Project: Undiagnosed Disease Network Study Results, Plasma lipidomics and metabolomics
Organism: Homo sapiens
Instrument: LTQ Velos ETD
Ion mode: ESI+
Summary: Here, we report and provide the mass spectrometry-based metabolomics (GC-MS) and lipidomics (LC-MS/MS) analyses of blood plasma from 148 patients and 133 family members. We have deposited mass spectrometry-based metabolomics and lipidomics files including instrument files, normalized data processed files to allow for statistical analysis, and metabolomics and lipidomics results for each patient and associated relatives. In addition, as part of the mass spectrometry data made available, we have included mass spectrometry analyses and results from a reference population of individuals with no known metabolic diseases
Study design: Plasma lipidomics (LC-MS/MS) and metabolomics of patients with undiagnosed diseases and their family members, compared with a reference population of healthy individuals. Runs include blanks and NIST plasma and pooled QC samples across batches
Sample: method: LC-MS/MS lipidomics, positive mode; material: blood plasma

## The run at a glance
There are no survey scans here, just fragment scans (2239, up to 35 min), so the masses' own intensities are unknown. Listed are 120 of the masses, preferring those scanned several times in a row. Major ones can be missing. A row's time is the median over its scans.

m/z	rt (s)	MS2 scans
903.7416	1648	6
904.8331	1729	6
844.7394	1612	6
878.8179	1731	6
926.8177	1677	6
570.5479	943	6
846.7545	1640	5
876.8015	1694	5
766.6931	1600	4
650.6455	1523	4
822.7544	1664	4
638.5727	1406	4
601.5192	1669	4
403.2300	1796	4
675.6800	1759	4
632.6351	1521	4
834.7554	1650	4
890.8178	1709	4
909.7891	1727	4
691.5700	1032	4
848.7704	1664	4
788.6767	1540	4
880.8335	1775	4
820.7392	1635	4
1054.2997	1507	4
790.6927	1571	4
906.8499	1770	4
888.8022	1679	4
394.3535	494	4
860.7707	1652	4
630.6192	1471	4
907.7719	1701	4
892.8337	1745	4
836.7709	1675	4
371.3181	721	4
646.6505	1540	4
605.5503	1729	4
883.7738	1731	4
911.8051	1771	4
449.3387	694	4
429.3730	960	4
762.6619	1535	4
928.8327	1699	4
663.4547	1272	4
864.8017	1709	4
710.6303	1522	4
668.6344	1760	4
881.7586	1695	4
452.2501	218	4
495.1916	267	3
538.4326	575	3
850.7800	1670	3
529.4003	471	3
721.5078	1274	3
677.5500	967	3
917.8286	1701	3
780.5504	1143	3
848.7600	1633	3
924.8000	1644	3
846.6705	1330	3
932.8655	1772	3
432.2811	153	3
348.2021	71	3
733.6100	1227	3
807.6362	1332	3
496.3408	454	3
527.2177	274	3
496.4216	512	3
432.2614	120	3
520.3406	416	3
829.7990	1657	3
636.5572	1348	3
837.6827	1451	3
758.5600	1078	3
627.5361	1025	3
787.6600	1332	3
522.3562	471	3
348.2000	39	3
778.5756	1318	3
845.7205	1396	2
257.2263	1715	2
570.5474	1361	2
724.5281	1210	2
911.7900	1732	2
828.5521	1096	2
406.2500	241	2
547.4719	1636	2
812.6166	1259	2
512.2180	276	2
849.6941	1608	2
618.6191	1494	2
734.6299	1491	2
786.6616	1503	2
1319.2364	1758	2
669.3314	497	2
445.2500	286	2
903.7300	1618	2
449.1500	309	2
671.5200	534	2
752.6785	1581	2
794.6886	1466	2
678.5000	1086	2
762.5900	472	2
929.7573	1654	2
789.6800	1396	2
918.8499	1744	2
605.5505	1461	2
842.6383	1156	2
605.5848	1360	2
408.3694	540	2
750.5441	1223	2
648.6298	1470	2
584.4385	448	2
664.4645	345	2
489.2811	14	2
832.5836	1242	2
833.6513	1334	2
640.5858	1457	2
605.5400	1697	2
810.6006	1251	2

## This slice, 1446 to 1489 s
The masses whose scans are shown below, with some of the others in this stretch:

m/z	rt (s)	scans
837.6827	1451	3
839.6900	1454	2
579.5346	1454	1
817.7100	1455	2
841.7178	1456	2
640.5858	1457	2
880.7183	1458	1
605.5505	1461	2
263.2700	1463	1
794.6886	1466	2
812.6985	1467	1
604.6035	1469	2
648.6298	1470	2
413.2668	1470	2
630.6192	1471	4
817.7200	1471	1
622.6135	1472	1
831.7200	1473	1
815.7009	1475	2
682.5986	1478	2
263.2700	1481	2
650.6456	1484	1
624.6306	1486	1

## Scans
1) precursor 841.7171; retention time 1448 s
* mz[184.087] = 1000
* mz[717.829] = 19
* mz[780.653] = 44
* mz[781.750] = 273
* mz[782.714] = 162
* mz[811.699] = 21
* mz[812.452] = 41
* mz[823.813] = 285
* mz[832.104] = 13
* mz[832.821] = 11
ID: Probably SM 44:2;O2, C49H97N2O6P, as [M+H]+. This scan alone may not settle the call. Estimated probability 0.73.
Assigned peaks:
- 782.714 C48H97NO4P+ (loss of CHNO2)

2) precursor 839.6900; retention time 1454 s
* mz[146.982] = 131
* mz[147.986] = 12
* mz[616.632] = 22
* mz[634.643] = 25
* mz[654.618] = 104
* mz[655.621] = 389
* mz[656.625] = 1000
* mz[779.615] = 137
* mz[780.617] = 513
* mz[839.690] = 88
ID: Probably SM 42:1;O2, C47H95N2O6P, as [M+Na]+. The selected precursor is its M+2 isotope peak. Estimated probability 0.79.

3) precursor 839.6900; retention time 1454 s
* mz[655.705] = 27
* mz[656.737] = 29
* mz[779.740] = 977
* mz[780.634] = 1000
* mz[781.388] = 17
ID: The ion is C47H95N2NaO6P+. The selected precursor is its M+2 isotope peak.

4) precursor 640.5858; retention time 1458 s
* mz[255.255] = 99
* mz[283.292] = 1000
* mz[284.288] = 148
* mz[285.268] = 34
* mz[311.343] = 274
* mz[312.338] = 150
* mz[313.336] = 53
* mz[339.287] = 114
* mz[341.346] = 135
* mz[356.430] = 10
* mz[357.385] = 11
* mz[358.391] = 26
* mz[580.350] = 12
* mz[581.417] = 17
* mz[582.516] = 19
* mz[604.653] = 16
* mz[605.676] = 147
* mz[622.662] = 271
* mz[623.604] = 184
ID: Ion formula probably C39H78NO5+. This scan alone may not settle the call. Much of the strong signal is not assigned to this ion.

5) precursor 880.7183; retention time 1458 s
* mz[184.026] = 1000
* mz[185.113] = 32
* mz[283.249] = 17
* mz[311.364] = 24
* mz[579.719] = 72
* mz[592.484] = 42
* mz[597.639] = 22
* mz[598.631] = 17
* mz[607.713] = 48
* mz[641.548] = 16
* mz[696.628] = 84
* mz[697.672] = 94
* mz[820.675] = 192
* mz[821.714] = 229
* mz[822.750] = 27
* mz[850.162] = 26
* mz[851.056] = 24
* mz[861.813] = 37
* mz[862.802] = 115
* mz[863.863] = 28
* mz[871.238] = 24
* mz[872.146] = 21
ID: Ion formula probably C52H99NO7P+. This scan alone may not settle the call.

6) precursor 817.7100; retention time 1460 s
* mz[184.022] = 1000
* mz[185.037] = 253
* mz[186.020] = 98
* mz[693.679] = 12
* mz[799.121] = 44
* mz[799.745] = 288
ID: Ion formula probably C47H96N2O6P+. The selected precursor is its M+2 isotope peak.

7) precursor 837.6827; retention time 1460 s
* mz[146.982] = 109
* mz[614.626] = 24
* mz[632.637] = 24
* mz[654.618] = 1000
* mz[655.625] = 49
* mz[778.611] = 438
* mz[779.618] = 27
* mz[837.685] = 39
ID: Probably SM 42:1;O2, C47H95N2O6P, as [M+Na]+. Estimated probability 0.83.
Assigned peaks:
- 146.982 C2H5NaO4P+
- 778.611 C44H86NNaO6P+ (loss of C3H9N)
- 837.685 precursor

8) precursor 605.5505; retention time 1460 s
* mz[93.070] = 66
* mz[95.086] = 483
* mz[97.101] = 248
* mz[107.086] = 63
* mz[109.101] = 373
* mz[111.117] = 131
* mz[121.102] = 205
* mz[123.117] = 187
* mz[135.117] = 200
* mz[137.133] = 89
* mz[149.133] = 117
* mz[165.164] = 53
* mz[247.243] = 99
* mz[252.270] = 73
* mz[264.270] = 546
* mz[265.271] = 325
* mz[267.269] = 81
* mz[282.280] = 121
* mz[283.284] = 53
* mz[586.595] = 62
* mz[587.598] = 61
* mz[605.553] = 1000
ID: Ion formula probably C39H73O4+. Estimated probability 0.89. Class: Glycerolipids. This scan alone may not settle the call.
Assigned peaks:
- 93.070 C7H9+
- 95.086 C7H11+
- 97.101 C7H13+
- 107.086 C8H11+
- 109.101 C8H13+
- 111.117 C8H15+
- 121.102 C9H13+
- 123.117 C9H15+
- 135.117 C10H15+
- 137.133 C10H17+
- 149.133 C11H17+
- 165.164 C12H21+
- 247.243 C18H31+
- 267.269 C18H35O+
- 605.553 precursor

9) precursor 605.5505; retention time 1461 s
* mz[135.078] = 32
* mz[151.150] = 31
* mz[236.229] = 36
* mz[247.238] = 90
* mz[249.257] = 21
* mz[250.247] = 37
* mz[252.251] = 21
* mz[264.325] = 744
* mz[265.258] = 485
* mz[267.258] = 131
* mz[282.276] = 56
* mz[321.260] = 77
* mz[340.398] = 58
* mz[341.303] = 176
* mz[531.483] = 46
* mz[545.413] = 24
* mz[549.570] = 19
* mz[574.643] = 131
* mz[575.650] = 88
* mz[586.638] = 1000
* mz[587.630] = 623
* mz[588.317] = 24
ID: The ion is C39H73O4+. This scan alone may not settle the call.

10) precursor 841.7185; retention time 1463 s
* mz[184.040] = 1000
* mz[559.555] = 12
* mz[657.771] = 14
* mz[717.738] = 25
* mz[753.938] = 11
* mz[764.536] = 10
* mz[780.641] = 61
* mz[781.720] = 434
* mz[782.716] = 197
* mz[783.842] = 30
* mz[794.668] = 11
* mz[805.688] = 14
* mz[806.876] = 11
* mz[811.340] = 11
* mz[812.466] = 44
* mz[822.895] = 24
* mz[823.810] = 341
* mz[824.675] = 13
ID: Probably SM 44:2;O2, C49H97N2O6P, as [M+H]+. This scan alone may not settle the call. Estimated probability 0.74.
Assigned peaks:
- 184.040 C11H6NO2+
- 782.716 C48H97NO4P+ (loss of CHNO2)

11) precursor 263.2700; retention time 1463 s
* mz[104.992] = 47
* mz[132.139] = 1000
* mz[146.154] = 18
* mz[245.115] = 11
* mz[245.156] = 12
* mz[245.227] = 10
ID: Ion formula probably C14H35N2O2+. Estimated probability 0.74.
Assigned peaks:
- 132.139 C7H18NO+

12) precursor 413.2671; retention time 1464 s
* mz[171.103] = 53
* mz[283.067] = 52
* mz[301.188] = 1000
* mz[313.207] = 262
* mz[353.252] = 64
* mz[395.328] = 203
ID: Ion formula probably C24H38NaO4+. This ion alone may not settle the call.

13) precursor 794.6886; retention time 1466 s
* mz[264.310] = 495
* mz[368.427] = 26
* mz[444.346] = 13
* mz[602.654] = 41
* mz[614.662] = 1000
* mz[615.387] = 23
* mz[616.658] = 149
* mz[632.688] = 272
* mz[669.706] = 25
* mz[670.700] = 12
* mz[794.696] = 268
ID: Probably HexCer 42:1;O2, C48H93NO8, as [M+H-H2O]+. Estimated probability 0.81.
Assigned peaks:
- 614.662 C43H84N+
- 794.696 precursor

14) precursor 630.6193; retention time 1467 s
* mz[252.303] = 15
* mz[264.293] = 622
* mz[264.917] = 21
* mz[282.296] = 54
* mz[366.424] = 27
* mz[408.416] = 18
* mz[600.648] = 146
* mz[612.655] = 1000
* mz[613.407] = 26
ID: The ion is C42H80NO2+. This scan alone may not settle the call. Much of the strong signal is not assigned to this ion.

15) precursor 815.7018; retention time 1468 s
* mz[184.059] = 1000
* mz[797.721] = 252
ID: Ion formula probably C47H96N2O6P+.

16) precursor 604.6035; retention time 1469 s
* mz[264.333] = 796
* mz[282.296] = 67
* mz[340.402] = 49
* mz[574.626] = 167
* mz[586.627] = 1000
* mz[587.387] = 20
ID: Ion formula probably C40H78NO2+. This scan alone may not settle the call. Much of the strong signal is not assigned to this ion.

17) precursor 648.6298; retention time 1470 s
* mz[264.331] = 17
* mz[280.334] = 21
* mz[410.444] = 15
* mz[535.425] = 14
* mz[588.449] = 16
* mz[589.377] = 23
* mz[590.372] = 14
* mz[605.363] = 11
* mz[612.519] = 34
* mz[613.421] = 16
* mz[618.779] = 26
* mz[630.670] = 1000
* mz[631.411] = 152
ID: The ion is C42H82NO3+. This scan alone may not settle the call. Much of the strong signal is not assigned to this ion.

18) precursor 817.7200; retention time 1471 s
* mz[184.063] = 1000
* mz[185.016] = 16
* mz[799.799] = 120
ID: Ion formula probably C47H98N2O6P+. This scan alone may not settle the call.

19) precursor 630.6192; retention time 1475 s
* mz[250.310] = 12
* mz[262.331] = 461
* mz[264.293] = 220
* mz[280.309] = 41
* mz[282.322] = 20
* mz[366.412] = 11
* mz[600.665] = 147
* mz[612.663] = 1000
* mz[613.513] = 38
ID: The ion is C42H80NO2+. This scan alone may not settle the call. Much of the strong signal is not assigned to this ion.

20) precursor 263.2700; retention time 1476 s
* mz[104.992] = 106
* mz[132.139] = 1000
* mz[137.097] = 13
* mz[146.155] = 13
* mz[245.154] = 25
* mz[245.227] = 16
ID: Ion formula probably C14H35N2O2+. Estimated probability 0.74.
Assigned peaks:
- 132.139 C7H18NO+

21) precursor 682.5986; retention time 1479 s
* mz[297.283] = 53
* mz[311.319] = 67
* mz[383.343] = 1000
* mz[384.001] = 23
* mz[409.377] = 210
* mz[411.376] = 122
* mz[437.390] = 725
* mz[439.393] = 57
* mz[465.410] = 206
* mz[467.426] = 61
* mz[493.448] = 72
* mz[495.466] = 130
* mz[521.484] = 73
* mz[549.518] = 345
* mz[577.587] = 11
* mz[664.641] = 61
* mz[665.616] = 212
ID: Ion formula probably C41H80NO6+. This scan alone may not settle the call.

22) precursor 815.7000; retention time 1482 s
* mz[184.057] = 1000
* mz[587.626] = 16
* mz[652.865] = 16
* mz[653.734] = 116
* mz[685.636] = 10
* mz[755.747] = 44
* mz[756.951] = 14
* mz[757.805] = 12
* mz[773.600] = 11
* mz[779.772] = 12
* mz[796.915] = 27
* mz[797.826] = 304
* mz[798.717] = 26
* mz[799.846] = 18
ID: The ion is C47H96N2O6P+. This scan alone may not settle the call. Much of the strong signal is not assigned to this ion.

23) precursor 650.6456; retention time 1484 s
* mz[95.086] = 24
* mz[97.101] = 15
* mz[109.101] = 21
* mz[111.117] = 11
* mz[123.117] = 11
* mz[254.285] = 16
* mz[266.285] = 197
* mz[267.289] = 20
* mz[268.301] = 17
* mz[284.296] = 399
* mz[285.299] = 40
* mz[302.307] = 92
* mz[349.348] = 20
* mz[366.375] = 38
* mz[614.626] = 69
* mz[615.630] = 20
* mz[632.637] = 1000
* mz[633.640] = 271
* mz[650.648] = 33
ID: A weak lead: Cer 42:1;O2, C42H83NO3, [M+H]+. Estimated probability 0.66.
Assigned peaks:
- 266.285 C18H36N+
- 284.296 C18H38NO+
- 302.307 C18H40NO2+
- 614.626 C42H80NO+ (loss of 2 H2O)
- 632.637 C42H82NO2+ (loss of H2O)
- 650.648 precursor

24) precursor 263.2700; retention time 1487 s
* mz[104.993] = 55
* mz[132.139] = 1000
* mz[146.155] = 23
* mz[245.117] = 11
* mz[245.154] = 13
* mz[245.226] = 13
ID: Ion formula probably C14H35N2O2+. Estimated probability 0.74.
Assigned peaks:
- 132.139 C7H18NO+

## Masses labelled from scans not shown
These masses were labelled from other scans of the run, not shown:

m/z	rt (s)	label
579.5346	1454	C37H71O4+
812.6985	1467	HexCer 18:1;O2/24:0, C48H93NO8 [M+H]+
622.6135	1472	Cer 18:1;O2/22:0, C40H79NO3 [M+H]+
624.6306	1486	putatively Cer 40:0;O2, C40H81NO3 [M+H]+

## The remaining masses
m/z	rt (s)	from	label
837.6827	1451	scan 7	likely SM 42:1;O2, C47H95N2O6P [M+Na]+
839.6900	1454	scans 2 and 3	perhaps an isotope peak of C47H95N2NaO6P+
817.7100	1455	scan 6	perhaps an isotope peak of C47H96N2O6P+
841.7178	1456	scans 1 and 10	likely SM 44:2;O2, C49H97N2O6P [M+H]+
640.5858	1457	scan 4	tentatively C39H78NO5+ (the spectrum may be mixed)
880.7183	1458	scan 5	tentatively C52H99NO7P+
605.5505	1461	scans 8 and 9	tentatively C39H73O4+
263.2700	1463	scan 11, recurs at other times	tentatively C14H35N2O2+ (perhaps background, or a peak's tail)
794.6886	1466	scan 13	likely HexCer 42:1;O2, C48H93NO8 [M+H-H2O]+
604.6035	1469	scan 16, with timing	probably [M+H-H2O]+ of the molecule that gives 622.6135 (Cer 18:1;O2/22:0)
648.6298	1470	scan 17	probably C42H82NO3+ (the spectrum may be mixed)
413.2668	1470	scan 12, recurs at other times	tentatively C24H38NaO4+ (perhaps background, or a peak's tail)
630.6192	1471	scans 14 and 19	probably C42H80NO2+ (the spectrum may be mixed)
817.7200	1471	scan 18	tentatively C47H98N2O6P+
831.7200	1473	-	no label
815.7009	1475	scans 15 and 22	tentatively C47H96N2O6P+
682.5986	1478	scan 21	tentatively C41H80NO6+
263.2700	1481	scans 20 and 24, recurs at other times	tentatively C14H35N2O2+ (perhaps background, or a peak's tail)
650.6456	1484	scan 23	tentatively Cer 42:1;O2, C42H83NO3 [M+H]+

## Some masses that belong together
- At 1472 s, 2 masses probably come from one molecule, Cer 18:1;O2/22:0 (C40H79NO3): 622.6135 [M+H]+ and 604.6035 [M+H-H2O]+.